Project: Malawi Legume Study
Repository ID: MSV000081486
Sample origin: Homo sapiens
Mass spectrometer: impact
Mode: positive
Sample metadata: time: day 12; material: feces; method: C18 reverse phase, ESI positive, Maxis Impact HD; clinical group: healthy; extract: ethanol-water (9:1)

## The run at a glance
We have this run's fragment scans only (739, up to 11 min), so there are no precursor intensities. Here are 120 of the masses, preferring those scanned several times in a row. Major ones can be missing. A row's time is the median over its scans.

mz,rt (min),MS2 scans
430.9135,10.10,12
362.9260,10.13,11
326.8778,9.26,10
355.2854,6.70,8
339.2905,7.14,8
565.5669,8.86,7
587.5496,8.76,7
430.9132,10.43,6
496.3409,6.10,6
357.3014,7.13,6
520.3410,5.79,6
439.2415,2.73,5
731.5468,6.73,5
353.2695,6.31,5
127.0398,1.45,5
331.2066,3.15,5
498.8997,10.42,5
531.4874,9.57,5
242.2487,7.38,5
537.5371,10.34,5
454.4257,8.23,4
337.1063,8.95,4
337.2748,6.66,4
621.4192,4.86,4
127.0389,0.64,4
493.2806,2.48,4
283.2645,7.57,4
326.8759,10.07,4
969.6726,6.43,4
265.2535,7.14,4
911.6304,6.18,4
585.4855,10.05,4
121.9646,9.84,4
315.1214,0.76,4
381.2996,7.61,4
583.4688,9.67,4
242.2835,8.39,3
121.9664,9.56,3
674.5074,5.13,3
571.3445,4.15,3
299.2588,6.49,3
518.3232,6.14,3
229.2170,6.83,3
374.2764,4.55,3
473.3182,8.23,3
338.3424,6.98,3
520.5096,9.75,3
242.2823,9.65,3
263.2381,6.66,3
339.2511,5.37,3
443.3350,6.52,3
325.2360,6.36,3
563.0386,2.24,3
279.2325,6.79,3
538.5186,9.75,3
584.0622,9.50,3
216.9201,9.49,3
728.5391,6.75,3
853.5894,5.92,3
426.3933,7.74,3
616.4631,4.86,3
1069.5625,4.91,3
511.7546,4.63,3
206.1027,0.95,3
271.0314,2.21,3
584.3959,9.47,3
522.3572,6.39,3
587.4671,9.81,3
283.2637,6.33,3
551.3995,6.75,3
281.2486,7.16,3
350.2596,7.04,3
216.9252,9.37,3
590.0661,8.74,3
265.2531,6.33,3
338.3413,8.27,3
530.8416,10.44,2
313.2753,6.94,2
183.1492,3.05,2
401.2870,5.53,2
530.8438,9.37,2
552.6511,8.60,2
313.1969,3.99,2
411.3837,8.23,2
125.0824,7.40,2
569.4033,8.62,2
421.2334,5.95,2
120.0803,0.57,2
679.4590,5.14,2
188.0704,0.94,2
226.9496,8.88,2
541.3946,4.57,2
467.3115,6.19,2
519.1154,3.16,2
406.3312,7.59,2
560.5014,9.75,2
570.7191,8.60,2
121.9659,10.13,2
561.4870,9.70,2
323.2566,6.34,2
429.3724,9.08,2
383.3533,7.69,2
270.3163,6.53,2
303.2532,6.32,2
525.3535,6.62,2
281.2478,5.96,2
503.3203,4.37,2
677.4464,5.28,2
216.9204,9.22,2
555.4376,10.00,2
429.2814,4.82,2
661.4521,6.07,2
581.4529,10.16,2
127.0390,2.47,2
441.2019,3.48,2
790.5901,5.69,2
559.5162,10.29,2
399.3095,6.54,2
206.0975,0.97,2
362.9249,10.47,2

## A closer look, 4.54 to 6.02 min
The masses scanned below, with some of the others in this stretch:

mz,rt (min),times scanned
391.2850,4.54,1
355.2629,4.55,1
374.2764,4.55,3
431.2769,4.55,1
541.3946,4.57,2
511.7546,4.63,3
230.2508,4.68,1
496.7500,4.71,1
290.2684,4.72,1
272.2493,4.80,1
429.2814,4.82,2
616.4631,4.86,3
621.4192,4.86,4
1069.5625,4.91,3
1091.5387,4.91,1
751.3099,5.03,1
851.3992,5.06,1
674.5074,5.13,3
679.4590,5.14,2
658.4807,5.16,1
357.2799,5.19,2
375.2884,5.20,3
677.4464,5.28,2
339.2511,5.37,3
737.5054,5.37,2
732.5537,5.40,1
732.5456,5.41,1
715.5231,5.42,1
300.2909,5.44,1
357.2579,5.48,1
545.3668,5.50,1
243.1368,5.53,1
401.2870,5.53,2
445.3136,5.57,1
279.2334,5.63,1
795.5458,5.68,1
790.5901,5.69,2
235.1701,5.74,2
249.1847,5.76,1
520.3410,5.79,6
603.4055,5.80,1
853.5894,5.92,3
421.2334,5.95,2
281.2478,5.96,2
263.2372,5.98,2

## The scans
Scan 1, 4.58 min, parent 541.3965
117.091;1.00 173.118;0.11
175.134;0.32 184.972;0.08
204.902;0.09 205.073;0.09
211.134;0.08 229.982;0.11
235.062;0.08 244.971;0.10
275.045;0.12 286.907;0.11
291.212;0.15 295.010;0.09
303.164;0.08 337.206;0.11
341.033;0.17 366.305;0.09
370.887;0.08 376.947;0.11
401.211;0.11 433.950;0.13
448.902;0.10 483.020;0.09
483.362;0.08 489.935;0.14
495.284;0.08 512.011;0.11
[M+H]+ of C27H56O10; a weak lead is PPG (9), CC(O)COC(C)COC(C)COC(C)COC(C)COC(C)COC(C)COC(C)COC(C)CO or something close to it. (p = 0.54). Class: Organooxygen compounds.
Peak formulas, by exact mass:
- 117.091 = C6H13O2+
- 173.118 = C9H17O3+
- 175.134 = C9H19O3+
- 211.134 = C12H19O3+
- 291.212 = C22H27+
Structure candidates for C27H56O10 [M+H]+, most likely first:
- PPG (9), CC(O)COC(C)COC(C)COC(C)COC(C)COC(C)COC(C)COC(C)COC(C)CO, p=0.47
- something else, p=0.53

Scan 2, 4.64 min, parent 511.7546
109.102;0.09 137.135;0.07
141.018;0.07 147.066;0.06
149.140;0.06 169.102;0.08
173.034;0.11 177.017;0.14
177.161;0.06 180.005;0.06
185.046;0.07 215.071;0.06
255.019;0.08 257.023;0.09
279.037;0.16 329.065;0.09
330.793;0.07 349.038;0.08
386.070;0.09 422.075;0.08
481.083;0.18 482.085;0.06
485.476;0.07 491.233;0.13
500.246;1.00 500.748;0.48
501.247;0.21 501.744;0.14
Small ions: 169.102 C13H13+, 149.140 C5H17N4O+, 109.102 C8H13+.

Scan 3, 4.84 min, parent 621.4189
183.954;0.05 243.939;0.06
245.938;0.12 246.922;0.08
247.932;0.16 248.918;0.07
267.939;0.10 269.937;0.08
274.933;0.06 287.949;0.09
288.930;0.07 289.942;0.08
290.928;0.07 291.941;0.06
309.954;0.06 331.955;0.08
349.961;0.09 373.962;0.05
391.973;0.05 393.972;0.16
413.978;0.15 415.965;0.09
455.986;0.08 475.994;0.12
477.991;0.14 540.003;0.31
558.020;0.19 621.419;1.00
Ion formula C30H62NaO11+; adduct and structure open. This ion alone may not settle the call. Some main peaks are unassigned, so the spectrum may be mixed.

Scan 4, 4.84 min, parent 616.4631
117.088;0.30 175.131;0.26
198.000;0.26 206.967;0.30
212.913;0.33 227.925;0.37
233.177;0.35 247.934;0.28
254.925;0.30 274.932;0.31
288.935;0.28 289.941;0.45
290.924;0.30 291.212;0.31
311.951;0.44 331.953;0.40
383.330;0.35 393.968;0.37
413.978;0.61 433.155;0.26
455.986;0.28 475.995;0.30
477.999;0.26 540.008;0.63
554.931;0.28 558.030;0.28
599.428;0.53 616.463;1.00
Ion formula C30H66NO11+; adduct and structure open. This scan alone may not settle the call. Some main peaks are unassigned, so the spectrum may be mixed.

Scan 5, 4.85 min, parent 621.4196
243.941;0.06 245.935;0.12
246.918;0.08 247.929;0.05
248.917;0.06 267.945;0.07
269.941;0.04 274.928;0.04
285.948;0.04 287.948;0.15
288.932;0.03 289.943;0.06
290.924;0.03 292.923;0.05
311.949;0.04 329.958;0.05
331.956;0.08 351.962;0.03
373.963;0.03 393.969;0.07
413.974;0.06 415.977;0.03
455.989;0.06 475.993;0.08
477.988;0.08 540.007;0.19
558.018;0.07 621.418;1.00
Ion formula C30H62NaO11+; adduct and structure open. This ion alone may not settle the call.

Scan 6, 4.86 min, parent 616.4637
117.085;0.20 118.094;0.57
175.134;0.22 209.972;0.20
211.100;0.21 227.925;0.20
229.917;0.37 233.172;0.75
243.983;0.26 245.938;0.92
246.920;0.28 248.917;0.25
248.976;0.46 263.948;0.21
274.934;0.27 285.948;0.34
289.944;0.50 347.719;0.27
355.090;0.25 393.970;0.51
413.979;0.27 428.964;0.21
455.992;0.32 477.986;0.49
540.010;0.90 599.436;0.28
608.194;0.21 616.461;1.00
Tentative composition C30H66NO11+. This scan alone may not settle the call. Some main peaks are unassigned, so the spectrum may be mixed.

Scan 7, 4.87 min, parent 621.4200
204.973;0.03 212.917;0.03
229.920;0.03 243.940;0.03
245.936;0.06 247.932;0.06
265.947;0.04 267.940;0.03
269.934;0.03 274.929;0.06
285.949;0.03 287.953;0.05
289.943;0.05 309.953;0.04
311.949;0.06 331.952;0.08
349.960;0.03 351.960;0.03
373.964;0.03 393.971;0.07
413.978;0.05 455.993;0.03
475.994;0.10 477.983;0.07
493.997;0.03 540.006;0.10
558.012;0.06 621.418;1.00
Ion formula C30H62NaO11+; adduct and structure open. This ion alone may not settle the call.

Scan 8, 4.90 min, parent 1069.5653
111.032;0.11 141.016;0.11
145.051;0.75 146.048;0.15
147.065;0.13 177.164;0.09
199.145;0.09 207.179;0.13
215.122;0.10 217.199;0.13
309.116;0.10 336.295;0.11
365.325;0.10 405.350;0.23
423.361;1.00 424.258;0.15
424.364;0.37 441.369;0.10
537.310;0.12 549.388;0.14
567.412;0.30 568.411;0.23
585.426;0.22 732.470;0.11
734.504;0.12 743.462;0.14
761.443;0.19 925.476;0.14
[M+H]+ of C54H84O21; a weak lead is Soyasaponin bg, CC1=C(O)C(=O)CC(OC2CC(C)(C)CC3C4=CCC5C6(C)CCC(OC7OC(C(=O)O)C(O)C(O)C7OC7OC(CO)C(O)C(O)C7OC7OC(C)C(O)C(O)C7O)C(C)(CO)C6CCC5(C)C4(C)CCC23C)O1 or something close to it. (p = 0.67). Class: Prenol lipids.
Peak formulas, by exact mass:
- 145.051 = C6H9O4+
- 147.065 = C6H11O4+
- 177.164 = C13H21+
- 309.116 = C12H21O9+
- 405.350 = C30H45+
- 423.361 = C30H47O+
- 743.462 = C39H67O13+
- 761.443 = C42H65O12+
- 925.476 = C47H73O18+

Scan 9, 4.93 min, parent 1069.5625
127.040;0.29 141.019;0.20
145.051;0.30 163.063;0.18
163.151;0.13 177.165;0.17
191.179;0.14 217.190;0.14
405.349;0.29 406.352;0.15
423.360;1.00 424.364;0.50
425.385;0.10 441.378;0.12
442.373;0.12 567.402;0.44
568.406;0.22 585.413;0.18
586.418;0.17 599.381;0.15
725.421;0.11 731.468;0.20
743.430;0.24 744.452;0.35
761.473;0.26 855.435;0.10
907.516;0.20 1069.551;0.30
Likely Soyasaponin bg, CC1=C(O)C(=O)CC(OC2CC(C)(C)CC3C4=CCC5C6(C)CCC(OC7OC(C(=O)O)C(O)C(O)C7OC7OC(CO)C(O)C(O)C7OC7OC(C)C(O)C(O)C7O)C(C)(CO)C6CCC5(C)C4(C)CCC23C)O1 or a close isomer (C54H84O21, [M+H]+).

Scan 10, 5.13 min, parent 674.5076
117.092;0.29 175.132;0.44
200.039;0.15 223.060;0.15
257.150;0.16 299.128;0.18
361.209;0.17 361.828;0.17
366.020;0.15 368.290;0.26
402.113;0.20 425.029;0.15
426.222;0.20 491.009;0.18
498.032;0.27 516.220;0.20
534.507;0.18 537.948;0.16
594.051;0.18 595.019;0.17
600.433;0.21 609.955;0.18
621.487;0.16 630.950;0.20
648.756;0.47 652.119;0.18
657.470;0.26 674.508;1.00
Tentative composition C33H72NO12+. This scan alone may not settle the call.

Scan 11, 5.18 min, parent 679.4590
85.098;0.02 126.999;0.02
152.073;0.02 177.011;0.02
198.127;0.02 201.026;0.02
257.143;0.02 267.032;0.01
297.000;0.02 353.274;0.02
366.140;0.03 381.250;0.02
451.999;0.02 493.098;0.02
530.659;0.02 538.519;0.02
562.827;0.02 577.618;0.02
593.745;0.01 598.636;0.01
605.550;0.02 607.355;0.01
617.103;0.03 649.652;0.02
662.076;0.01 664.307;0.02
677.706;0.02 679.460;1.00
Tentative composition C33H68NaO12+. This ion alone may not settle the call.

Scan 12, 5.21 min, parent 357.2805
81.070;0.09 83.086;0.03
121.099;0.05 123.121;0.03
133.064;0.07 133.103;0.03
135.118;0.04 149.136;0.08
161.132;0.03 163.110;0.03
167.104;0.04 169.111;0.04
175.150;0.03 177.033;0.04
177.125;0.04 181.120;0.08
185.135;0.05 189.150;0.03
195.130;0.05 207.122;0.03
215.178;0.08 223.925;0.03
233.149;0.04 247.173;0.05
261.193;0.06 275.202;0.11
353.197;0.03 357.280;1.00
Ion formula C24H37O2+; adduct and structure open. This scan alone may not settle the call.

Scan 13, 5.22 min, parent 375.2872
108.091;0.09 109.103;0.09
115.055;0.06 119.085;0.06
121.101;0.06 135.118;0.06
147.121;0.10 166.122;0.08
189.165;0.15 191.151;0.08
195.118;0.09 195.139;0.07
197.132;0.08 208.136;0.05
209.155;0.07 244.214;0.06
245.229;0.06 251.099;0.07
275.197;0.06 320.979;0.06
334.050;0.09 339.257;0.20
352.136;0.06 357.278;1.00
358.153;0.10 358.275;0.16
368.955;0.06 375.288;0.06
Tentative composition C24H39O3+. (p = 0.66). Class: Steroids and steroid derivatives.
Peak formulas, by exact mass:
- 115.055 = C9H7+
- 119.085 = C9H11+
- 121.101 = C9H13+
- 135.118 = C10H15+
- 189.165 = C14H21+
- 195.118 = C15H15+
- 195.139 = C12H19O2+
- 197.132 = C15H17+
- 209.155 = C13H21O2+
- 245.229 = C18H29+
- 357.278 = C24H37O2+ loss of H2O
- 375.288 = precursor

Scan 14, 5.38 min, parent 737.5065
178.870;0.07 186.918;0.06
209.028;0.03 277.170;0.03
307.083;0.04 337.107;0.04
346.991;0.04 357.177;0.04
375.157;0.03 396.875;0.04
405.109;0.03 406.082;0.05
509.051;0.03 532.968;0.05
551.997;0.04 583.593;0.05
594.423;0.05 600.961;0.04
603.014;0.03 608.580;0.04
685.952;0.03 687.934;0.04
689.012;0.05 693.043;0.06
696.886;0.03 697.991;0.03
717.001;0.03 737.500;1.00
Ion formula C36H74NaO13+; adduct and structure open. This ion alone may not settle the call.

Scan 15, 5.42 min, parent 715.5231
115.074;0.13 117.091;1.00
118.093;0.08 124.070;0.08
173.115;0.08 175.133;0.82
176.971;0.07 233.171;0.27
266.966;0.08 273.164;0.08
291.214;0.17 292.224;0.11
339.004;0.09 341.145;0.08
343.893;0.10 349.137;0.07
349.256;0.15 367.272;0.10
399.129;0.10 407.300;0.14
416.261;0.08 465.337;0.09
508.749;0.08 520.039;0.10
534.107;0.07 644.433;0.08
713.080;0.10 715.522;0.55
Likely PPG (12), CC(O)COC(C)COC(C)COC(C)COC(C)COC(C)COC(C)COC(C)COC(C)COC(C)COC(C)COC(C)CO (C36H74O13, [M+H]+). (p = 0.78). Class: Organooxygen compounds.
Peak formulas, by exact mass:
- 117.091 = C6H13O2+
- 175.133 = C9H19O3+
- 273.164 = C21H21+
- 341.145 = C13H25O10+
- 349.137 = C11H25O12+
- 349.256 = C25H33O+
- 367.272 = C18H39O7+
- 407.300 = C21H43O7+
- 715.522 = precursor
Structure candidates for C36H74O13 [M+H]+, most likely first:
- PPG (12), CC(O)COC(C)COC(C)COC(C)COC(C)COC(C)COC(C)COC(C)COC(C)COC(C)COC(C)COC(C)CO, p=0.78
- something else, p=0.22

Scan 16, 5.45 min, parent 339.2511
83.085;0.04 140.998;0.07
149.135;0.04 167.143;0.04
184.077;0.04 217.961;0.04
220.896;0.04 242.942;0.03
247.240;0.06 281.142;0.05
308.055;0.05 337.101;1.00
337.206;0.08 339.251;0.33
Tentative composition C18H36NaO4+. This scan alone may not settle the call. Some main peaks are unassigned, so the spectrum may be mixed.

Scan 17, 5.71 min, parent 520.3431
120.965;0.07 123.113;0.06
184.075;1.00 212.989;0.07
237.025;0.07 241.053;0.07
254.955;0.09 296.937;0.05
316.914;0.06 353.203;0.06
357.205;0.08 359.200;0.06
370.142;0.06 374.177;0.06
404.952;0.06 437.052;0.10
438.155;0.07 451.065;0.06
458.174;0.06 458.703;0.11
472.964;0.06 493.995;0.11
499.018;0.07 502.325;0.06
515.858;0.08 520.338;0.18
Tentatively the lipid LPC 18:2 (C26H50NO7P, [M+H]+). (p = 0.56).
Peak formulas, by exact mass:
- 184.075 = C5H15NO4P+
- 357.205 = C15H34O7P+
- 359.200 = C18H32O5P+
- 520.338 = precursor

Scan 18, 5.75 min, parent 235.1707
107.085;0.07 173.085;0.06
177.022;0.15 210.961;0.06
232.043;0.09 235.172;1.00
Tentative composition C15H23O2+. This scan alone may not settle the call.

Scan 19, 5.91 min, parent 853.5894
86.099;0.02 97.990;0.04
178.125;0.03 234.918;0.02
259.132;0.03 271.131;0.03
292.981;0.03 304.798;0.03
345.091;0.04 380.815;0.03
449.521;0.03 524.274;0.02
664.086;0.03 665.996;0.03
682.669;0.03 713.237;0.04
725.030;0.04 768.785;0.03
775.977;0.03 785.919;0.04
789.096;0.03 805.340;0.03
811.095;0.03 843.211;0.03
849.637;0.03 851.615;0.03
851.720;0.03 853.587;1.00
Tentative composition C42H86NaO15+. This ion alone may not settle the call.

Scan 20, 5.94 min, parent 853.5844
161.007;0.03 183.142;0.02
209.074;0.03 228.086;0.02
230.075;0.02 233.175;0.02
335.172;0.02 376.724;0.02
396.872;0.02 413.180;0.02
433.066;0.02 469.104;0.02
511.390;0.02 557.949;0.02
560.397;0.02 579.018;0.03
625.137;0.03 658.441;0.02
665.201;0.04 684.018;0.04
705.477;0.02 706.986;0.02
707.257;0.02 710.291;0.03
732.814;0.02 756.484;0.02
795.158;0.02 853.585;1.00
Ion formula C42H86NaO15+; adduct and structure open. This ion alone may not settle the call.

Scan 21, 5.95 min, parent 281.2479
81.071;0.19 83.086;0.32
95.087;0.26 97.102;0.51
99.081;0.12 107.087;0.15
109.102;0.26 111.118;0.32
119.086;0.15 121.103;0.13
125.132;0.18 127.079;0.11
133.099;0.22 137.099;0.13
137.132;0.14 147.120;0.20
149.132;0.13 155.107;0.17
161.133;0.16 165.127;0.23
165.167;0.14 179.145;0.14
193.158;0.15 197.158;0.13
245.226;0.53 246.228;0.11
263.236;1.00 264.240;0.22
Likely formula C18H32O2 ([M+H]+, ion C18H33O2+). (p = 0.82). Class: Fatty Acyls.
Peak formulas, by exact mass:
- 81.071 = C6H9+
- 83.086 = C6H11+
- 97.102 = C7H13+
- 99.081 = C6H11O+
- 107.087 = C8H11+
- 109.102 = C8H13+
- 111.118 = C8H15+
- 119.086 = C9H11+
- 121.103 = C9H13+
- 125.132 = C9H17+
- 137.132 = C10H17+
- 149.132 = C11H17+
- 155.107 = C9H15O2+
- 165.127 = C11H17O+
- 245.226 = C18H29+ loss of 2 H2O
- 263.236 = C18H31O+ loss of H2O

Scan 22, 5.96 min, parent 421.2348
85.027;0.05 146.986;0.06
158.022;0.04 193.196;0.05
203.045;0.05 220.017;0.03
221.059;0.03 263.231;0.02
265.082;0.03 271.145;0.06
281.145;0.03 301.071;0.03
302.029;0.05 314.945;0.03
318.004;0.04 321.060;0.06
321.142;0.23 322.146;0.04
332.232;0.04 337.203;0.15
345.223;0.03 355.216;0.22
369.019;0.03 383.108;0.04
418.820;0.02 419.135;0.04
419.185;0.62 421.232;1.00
Tentative composition C18H39NaO7P+.

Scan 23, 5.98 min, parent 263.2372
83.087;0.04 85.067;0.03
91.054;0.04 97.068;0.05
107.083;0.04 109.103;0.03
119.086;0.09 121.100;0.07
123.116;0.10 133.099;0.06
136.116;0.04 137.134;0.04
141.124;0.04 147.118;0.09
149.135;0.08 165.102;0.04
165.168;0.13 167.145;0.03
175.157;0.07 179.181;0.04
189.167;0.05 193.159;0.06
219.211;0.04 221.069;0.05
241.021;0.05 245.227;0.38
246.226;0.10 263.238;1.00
Appears at about the same time as scan 21, and together they fit one molecule, C18H32O2, as [M+H]+ there and [M+H-H2O]+ here. That would make the ion C18H31O+.

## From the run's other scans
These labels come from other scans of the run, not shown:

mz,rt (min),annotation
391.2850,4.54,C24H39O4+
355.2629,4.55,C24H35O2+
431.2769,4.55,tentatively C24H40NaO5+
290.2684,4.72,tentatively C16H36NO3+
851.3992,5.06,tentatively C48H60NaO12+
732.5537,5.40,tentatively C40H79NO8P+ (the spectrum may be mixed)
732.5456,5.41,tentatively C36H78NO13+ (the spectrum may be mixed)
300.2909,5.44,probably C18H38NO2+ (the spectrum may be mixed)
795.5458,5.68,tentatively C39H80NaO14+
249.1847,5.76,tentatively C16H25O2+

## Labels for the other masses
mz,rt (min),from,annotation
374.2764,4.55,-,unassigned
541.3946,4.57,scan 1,"tentatively PPG (9) or an isomer, C27H56O10 [M+H]+, usually a lab contaminant"
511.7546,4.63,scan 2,unassigned
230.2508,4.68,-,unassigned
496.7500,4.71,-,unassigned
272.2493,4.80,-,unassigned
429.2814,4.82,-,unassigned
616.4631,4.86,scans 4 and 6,probably C30H66NO11+ (the spectrum may be mixed)
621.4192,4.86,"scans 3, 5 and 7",probably C30H62NaO11+ (the spectrum may be mixed)
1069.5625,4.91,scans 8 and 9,"likely Soyasaponin bg or an isomer, C54H84O21 [M+H]+"
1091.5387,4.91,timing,probably [M+Na]+ of the molecule that gives 1069.5625 (likely Soyasaponin bg or an isomer)
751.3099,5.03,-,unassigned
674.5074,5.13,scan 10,tentatively C33H72NO12+
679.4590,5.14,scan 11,tentatively C33H68NaO12+
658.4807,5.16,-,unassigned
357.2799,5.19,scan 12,probably C24H37O2+
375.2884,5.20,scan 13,tentatively C24H39O3+
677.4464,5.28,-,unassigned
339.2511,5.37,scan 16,tentatively C18H36NaO4+ (the spectrum may be mixed)
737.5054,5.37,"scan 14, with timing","probably [M+Na]+ of the molecule that gives 715.5231 (likely PPG (12)), usually a lab contaminant"
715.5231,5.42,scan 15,"likely PPG (12), C36H74O13 [M+H]+, usually a lab contaminant"
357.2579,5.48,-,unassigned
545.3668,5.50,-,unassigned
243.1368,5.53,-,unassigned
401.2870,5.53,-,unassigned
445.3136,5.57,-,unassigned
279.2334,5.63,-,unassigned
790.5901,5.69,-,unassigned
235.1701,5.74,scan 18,tentatively C15H23O2+
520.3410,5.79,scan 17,"tentatively LPC 18:2, C26H50NO7P [M+H]+"
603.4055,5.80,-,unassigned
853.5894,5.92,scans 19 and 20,tentatively C42H86NaO15+
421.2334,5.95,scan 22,tentatively C18H39NaO7P+
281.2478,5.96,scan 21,probably C18H32O2 [M+H]+
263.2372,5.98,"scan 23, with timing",probably [M+H-H2O]+ of the molecule that gives 281.2478 (C18H32O2)

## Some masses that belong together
- At 4.91 min, 2 masses probably come from one molecule, likely Soyasaponin bg or an isomer (C54H84O21): 1069.5625 [M+H]+ and 1091.5387 [M+Na]+.
- At 5.42 min, 2 masses probably come from one molecule, likely PPG (12) (C36H74O13), usually a lab contaminant: 715.5231 [M+H]+ and 737.5054 [M+Na]+.
- At 5.96 min, 2 masses probably come from one molecule, C18H32O2: 281.2478 [M+H]+ and 263.2372 [M+H-H2O]+.